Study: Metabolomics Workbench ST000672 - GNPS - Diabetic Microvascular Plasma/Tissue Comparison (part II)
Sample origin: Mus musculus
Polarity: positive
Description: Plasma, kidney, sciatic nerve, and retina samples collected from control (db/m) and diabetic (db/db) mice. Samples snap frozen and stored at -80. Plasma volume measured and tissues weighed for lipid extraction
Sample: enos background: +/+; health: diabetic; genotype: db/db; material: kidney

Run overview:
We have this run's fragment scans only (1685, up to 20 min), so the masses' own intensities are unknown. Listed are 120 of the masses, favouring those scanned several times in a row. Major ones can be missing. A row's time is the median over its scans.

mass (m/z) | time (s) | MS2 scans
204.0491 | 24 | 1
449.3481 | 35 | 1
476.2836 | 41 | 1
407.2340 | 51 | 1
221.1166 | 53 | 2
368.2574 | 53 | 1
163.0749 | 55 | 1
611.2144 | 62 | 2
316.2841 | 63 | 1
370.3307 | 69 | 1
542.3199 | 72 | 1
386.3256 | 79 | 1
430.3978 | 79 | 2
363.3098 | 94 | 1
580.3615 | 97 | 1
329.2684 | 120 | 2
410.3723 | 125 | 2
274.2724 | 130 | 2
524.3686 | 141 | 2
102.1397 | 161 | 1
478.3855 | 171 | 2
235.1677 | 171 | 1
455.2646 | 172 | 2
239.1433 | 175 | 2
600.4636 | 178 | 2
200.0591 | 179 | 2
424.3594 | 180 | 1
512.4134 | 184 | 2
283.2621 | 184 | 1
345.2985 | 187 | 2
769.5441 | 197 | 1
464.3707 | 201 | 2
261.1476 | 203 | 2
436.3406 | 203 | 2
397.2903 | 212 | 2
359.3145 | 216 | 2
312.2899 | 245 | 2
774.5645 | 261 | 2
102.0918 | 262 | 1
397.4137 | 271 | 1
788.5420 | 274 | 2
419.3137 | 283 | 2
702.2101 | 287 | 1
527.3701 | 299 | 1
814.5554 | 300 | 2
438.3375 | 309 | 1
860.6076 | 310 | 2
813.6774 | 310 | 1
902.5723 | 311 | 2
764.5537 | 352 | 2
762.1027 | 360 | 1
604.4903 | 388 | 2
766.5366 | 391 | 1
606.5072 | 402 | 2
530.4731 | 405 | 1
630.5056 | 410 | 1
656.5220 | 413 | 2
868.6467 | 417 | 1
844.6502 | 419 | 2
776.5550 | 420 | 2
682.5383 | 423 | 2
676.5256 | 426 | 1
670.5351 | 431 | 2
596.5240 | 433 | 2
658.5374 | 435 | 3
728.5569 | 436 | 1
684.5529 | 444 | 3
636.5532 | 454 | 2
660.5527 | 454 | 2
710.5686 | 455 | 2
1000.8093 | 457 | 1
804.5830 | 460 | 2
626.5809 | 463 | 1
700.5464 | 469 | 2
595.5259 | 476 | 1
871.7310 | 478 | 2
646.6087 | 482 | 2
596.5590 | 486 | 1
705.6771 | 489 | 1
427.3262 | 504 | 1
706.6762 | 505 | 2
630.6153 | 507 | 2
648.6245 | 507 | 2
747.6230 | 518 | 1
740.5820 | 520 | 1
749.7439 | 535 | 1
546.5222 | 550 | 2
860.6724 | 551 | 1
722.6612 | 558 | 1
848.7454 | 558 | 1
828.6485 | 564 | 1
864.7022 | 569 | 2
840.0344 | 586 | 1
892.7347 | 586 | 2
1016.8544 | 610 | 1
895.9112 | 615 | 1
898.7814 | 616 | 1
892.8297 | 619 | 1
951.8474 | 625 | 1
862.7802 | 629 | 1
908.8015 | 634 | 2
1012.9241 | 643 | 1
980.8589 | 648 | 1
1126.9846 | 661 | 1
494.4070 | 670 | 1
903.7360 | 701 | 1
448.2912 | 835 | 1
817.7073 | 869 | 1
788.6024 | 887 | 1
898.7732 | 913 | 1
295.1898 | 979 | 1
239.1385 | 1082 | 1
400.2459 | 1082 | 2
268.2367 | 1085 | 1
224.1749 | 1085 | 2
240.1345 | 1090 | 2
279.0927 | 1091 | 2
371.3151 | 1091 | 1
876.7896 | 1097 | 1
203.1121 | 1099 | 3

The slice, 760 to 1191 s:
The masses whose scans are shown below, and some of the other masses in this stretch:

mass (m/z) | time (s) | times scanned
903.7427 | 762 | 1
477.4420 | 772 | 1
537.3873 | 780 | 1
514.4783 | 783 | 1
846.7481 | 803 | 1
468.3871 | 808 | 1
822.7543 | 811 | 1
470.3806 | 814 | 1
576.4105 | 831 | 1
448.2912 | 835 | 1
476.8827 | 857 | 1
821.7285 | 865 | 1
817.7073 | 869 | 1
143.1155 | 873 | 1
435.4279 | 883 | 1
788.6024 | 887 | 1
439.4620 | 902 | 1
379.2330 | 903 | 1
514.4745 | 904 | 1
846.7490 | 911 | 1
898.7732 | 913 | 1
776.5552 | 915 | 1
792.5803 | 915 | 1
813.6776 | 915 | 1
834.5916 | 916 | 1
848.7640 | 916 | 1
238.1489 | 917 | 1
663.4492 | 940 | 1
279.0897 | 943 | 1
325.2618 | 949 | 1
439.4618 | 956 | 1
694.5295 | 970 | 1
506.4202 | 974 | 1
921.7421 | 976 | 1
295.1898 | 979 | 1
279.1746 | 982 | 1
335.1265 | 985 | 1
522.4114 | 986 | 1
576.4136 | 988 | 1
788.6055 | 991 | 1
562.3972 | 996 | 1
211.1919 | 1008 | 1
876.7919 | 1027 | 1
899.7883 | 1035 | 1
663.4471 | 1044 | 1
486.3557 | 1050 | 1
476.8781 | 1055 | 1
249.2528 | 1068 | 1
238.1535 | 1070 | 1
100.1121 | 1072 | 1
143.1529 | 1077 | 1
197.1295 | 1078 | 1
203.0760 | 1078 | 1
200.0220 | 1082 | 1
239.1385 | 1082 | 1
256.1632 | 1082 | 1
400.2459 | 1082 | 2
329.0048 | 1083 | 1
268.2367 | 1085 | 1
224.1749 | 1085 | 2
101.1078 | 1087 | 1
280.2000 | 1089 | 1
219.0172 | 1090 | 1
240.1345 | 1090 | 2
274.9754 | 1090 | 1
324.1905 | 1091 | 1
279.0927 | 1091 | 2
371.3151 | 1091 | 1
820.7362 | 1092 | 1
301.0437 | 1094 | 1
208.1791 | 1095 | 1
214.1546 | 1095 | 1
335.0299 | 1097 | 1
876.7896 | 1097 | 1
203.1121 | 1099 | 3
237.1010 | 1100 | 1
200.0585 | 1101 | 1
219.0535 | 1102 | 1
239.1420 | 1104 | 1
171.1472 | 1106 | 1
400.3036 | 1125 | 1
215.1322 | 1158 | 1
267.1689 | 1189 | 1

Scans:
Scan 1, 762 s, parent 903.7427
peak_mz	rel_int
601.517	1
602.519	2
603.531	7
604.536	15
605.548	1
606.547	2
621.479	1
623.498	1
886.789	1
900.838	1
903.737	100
Tentative composition C57H100NaO6+. This ion alone may not settle the call.

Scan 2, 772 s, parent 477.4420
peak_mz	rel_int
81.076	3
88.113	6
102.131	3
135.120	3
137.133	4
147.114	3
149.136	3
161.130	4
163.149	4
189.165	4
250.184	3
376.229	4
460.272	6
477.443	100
Fragments with one fitting formula: 163.149 C12H19+, 137.133 C10H17+.

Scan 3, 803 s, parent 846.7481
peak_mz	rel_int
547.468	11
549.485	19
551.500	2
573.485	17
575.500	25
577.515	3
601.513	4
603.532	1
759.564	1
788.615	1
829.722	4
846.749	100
Lipid: TG 50:3 (C53H96O6, [M+NH4]+). Only the total of carbons and double bonds is known.
Fragment ions:
- 549.485: C35H65O4+
- 573.485: C37H65O4+
- 575.500: C37H67O4+
- 846.749: C53H100NO6+ (precursor)

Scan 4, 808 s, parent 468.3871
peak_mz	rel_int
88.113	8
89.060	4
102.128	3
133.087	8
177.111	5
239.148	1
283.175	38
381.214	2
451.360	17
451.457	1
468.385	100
Fragments with one fitting formula: 102.128 C6H16N+, 89.060 C4H9O2+.

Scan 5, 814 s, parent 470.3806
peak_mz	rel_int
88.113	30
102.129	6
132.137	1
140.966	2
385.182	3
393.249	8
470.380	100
Fragments with one fitting formula: 88.113 C5H14N+. Formula candidates: C27H52NO5+ 0.24.

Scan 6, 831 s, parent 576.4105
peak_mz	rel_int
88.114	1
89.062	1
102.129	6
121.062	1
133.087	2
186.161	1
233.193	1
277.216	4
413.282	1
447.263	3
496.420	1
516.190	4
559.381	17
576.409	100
Formula only (level 4): C29H55N5O5, [M+Na]+.
Fragment ions:
- 102.129: C6H16N+
- 121.062: C6H10NaO+
- 186.161: C9H20N3O+
- 277.216: C18H29O2+
- 559.381: C29H52N4NaO5+ (NH3 lost)
- 576.409: C29H55N5NaO5+ (precursor)

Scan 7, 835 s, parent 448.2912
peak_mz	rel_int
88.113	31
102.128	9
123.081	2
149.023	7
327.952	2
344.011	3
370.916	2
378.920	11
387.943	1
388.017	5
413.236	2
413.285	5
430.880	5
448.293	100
Fragments with one fitting formula: 102.128 C6H16N+, 88.113 C5H14N+.

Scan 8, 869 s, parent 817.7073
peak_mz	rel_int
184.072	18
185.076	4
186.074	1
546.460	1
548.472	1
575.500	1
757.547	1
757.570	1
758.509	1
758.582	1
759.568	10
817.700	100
Level 3: SM 42:0;O2 | C47H97N2O6P | [M+H]+.
Fragment ions:
- 184.072: C5H15NO4P+

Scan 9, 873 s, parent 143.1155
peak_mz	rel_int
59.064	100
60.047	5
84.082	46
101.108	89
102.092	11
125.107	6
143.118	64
Fragments with one fitting formula: 125.107 C7H13N2+.

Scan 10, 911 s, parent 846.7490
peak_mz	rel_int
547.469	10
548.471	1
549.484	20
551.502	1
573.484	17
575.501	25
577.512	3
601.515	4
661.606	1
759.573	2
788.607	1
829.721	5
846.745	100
triacylglycerol; TG 50:3; C53H96O6; [M+NH4]+. Only the total of carbons and double bonds is known.
Fragment ions:
- 547.469: C35H63O4+
- 551.502: C35H67O4+
- 575.501: C37H67O4+
- 846.745: C53H100NO6+ (precursor)

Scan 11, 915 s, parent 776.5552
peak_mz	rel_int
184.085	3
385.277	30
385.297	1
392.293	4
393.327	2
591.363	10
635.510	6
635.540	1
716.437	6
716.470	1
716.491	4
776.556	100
The ion is C45H79NO7P+. Estimated probability 0.97. Likely class: Glycerophospholipids.
Fragment ions:
- 385.277: C28H35N+•
- 635.540: C43H71O3+ (C2H8NO4P lost)
- 776.556: C45H79NO7P+ (precursor)

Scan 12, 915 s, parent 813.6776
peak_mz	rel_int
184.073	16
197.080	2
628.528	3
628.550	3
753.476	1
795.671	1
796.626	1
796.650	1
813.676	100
Fragments are those of a sphingomyelin. Mass fits SM 42:2;O2, C47H93N2O6P, as [M+H]+. Only the total of carbons and double bonds is known.
Fragment ions:
- 184.073: C5H15NO4P+
- 795.671: C47H92N2O5P+ (H2O lost)
- 813.676: C47H94N2O6P+ (precursor)

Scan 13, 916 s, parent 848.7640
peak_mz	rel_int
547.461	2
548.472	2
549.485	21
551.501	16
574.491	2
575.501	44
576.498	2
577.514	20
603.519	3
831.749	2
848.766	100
[M+NH4]+ of TG 50:2, C53H98O6 (rule-based lipid annotation).
Fragment ions:
- 549.485: C35H65O4+
- 551.501: C35H67O4+
- 575.501: C37H67O4+
- 576.498: C36H66NO4+
- 831.749: C53H99O6+ (NH3 lost)
- 848.766: C53H102NO6+ (precursor)

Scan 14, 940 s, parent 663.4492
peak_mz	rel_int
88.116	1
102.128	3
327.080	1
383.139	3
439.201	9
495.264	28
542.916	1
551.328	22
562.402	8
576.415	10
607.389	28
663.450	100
Level 3: C42H63O4P | [M+H]+ | Tris(2,4-di-tert-butylphenyl)phosphate or isomer | CC(C)(C)c1ccc(OP(=O)(Oc2ccc(C(C)(C)C)cc2C(C)(C)C)Oc2ccc(C(C)(C)C)cc2C(C)(C)C)c(C(C)(C)C)c1. Compound class: Organic acids and derivatives / Organic phosphoric acids and derivatives.
Fragment ions:
- 383.139: C22H24O4P+
- 439.201: C26H32O4P+
- 495.264: C30H40O4P+ (C12H24 lost)
- 551.328: C34H48O4P+ (C8H16 lost)
- 607.389: C38H56O4P+ (C4H8 lost)
- 663.450: C42H64O4P+ (precursor)

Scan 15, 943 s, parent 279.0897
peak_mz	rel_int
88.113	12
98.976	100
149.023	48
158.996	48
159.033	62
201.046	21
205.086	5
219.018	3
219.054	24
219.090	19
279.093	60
Reads as metal adduct ion. Estimated probability 0.56.

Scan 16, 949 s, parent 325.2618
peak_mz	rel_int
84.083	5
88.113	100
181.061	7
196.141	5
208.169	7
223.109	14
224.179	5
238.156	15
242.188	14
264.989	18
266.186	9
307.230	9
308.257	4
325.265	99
Fragments with one fitting formula: 88.113 C5H14N+. Formula candidates: C22H33N2+ 0.10.

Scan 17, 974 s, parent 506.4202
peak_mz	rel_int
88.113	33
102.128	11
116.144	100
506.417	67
Fragments with one fitting formula: 116.144 C7H18N+, 102.128 C6H16N+.

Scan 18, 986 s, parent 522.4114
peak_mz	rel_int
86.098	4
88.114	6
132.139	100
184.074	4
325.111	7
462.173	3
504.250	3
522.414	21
Fragments with one fitting formula: 132.139 C7H18NO+. Formula candidates: C31H56NO5+ 0.15.

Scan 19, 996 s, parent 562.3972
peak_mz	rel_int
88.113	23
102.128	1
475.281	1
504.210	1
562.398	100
Fragments with one fitting formula: 102.128 C6H16N+, 88.113 C5H14N+.

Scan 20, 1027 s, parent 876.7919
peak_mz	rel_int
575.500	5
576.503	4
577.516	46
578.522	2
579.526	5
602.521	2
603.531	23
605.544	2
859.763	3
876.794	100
Tentative composition C55H104NO6+.

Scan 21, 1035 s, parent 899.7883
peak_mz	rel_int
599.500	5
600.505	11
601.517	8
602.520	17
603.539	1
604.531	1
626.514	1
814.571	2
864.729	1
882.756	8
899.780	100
Tentative composition C57H104NO6+. The selected precursor is its M+1 isotope peak.

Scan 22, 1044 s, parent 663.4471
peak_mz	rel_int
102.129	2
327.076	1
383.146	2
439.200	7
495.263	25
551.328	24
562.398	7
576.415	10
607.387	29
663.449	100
Tentative composition C42H64O4P+. A better scan would help confirm this. Estimated probability 0.61.
Candidates for C42H63O4P [M+H]+, with the chance of each:
- Tris(2,4-di-tert-butylphenyl)phosphate, CC(C)(C)c1ccc(OP(=O)(Oc2ccc(C(C)(C)C)cc2C(C)(C)C)Oc2ccc(C(C)(C)C)cc2C(C)(C)C)c(C(C)(C)C)c1 (0.21)
- tris(3,5-ditert-butylphenyl) phosphate, CC(C)(C)c1cc(OP(=O)(Oc2cc(C(C)(C)C)cc(C(C)(C)C)c2)Oc2cc(C(C)(C)C)cc(C(C)(C)C)c2)cc(C(C)(C)C)c1 (0.04)
- tris(2,5-ditert-butylphenyl) phosphate, CC(C)(C)c1ccc(C(C)(C)C)c(OP(=O)(Oc2cc(C(C)(C)C)ccc2C(C)(C)C)Oc2cc(C(C)(C)C)ccc2C(C)(C)C)c1 (0.03)
- tris(3,4-ditert-butylphenyl) phosphate, CC(C)(C)c1ccc(OP(=O)(Oc2ccc(C(C)(C)C)c(C(C)(C)C)c2)Oc2ccc(C(C)(C)C)c(C(C)(C)C)c2)cc1C(C)(C)C (0.03)
- none of these (0.69)
Fragment ions:
- 495.263: C30H40O4P+ (C12H24 lost)
- 551.328: C34H48O4P+ (C8H16 lost)
- 607.387: C38H56O4P+ (C4H8 lost)
- 663.449: C42H64O4P+ (precursor)

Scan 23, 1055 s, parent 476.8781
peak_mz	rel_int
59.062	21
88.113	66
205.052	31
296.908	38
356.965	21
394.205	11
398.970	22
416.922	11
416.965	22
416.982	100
Reads as inorganic or metal-containing ion. Estimated probability 0.65.

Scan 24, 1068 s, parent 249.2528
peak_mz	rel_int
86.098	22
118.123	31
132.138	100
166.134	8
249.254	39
Fragments with one fitting formula: 132.138 C7H18NO+, 118.123 C6H16NO+.

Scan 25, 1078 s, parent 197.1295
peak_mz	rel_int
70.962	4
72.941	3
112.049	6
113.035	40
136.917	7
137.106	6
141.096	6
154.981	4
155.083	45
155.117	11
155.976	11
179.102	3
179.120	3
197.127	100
Losses from the precursor: C3H6 to 155.083.

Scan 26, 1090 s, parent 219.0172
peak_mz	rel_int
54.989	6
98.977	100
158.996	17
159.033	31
Reads as metal adduct ion. Estimated probability 0.66.

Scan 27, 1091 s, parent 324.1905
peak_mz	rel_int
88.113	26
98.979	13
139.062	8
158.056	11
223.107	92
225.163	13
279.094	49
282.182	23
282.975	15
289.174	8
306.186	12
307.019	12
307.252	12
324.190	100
Losses from the precursor: C2H2O to 282.182. Fragments with one fitting formula: 88.113 C5H14N+.

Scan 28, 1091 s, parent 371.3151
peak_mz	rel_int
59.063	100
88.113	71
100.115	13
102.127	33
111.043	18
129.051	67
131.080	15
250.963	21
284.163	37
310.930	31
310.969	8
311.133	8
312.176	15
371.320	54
Fragments with one fitting formula: 102.127 C6H16N+, 88.113 C5H14N+.

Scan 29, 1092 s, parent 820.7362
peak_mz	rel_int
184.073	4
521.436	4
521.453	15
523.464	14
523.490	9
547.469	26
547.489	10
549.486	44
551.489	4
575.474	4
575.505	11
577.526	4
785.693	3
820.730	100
triacylglycerol; TG 48:2; C51H94O6; [M+NH4]+.
Fragment ions:
- 547.469: C35H63O4+
- 549.486: C35H65O4+
- 575.505: C37H67O4+
- 820.730: C51H98NO6+ (precursor)

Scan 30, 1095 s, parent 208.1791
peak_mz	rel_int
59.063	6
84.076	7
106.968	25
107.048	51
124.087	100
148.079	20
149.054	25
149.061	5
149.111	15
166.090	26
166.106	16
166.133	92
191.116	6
Losses from the precursor: C3H6 to 166.133. Fragments with one fitting formula: 166.133 C9H16N3+. Formula candidates: C12H22N3+ 0.09.

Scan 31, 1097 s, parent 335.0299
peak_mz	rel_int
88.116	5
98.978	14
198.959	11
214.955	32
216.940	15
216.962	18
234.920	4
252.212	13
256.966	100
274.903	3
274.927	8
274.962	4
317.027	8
Reads as inorganic or metal-containing ion. Estimated probability 0.80.

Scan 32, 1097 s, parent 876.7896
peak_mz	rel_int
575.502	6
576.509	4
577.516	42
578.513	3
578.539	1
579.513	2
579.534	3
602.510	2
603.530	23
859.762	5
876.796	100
Tentative composition C55H104NO6+.

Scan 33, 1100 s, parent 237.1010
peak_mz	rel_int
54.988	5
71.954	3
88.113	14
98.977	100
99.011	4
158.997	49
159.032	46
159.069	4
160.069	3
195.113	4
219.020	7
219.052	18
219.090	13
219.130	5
Reads as metal adduct ion. Estimated probability 0.64.

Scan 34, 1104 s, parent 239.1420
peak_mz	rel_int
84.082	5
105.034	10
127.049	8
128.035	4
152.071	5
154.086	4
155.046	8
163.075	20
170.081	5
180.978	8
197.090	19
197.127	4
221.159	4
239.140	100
No confident match or formula.

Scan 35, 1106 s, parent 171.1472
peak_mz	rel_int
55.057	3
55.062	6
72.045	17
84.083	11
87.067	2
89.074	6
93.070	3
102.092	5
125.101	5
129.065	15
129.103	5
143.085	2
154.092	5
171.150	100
C9H19N2O+; most likely C9H18N2O as [M+H]+. No structure assigned.

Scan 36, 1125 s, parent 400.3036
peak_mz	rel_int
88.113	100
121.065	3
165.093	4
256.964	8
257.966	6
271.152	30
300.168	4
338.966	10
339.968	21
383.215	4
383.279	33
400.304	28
Tentative composition C22H42NO5+. The call may need more than this one scan.

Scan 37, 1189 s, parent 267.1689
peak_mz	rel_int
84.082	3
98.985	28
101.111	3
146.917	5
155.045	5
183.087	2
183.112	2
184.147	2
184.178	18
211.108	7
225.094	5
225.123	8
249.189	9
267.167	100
Losses from the precursor: C3H6 to 225.123, C4H8 to 211.108. Fragments with one fitting formula: 84.082 C5H10N+.

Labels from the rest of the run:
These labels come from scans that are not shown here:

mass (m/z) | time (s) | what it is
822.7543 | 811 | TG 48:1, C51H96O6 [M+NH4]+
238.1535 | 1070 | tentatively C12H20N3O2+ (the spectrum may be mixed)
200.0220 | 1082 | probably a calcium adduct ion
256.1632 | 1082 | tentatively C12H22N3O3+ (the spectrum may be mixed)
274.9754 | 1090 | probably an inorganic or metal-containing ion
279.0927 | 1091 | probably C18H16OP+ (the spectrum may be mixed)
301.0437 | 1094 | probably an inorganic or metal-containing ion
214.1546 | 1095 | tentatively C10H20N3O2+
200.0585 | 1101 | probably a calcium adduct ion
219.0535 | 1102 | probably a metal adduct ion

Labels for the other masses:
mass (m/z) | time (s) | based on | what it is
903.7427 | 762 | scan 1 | tentatively C57H100NaO6+
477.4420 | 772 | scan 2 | unassigned
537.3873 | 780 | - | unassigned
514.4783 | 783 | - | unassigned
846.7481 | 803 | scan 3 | TG 50:3, C53H96O6 [M+NH4]+
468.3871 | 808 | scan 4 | unassigned
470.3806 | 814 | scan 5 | unassigned
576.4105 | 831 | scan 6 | probably C29H55N5O5 [M+Na]+
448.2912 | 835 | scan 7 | unassigned
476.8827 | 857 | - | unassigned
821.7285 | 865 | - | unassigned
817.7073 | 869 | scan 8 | SM 42:0;O2, C47H97N2O6P [M+H]+
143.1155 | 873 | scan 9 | unassigned
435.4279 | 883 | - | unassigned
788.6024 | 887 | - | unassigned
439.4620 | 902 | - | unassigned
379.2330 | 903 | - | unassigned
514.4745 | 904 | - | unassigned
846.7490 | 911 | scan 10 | TG 50:3, C53H96O6 [M+NH4]+
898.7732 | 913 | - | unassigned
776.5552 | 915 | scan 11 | C45H79NO7P+
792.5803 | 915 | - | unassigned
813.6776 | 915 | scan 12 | SM 42:2;O2, C47H93N2O6P [M+H]+
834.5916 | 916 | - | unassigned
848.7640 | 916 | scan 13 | TG 50:2, C53H98O6 [M+NH4]+
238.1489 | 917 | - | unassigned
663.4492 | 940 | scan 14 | tentatively Tris(2,4-di-tert-butylphenyl)phosphate or an isomer, C42H63O4P [M+H]+, usually a lab contaminant
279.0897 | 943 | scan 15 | probably a metal adduct ion
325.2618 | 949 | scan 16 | unassigned
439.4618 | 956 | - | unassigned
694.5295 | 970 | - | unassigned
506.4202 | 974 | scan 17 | unassigned
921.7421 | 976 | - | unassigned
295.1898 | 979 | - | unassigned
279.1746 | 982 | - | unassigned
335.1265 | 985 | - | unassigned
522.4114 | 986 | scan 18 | unassigned
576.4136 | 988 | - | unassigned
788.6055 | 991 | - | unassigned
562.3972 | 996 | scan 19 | unassigned
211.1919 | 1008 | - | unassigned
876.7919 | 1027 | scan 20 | perhaps an isotope peak of C55H104NO6+
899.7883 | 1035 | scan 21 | perhaps an isotope peak of C57H104NO6+
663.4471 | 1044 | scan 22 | tentatively C42H64O4P+
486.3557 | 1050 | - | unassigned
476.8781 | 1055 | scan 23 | probably an inorganic or metal-containing ion
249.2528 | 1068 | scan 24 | unassigned
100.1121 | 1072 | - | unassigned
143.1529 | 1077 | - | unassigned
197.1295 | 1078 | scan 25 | unassigned
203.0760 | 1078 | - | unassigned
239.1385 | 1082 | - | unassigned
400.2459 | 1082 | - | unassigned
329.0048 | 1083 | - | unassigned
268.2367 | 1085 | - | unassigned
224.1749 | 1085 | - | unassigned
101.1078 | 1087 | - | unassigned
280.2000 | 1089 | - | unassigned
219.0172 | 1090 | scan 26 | probably a metal adduct ion
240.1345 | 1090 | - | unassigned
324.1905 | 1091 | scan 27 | unassigned
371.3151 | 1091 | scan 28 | unassigned
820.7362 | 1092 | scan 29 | TG 48:2, C51H94O6 [M+NH4]+
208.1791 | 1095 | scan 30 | unassigned
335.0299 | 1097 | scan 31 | probably an inorganic or metal-containing ion
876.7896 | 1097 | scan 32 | perhaps an isotope peak of C55H104NO6+
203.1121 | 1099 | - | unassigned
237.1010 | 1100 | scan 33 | probably a metal adduct ion
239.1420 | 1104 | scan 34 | unassigned
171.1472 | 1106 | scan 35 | probably C9H18N2O [M+H]+
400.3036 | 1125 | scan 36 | tentatively C22H42NO5+
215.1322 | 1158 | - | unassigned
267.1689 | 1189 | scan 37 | unassigned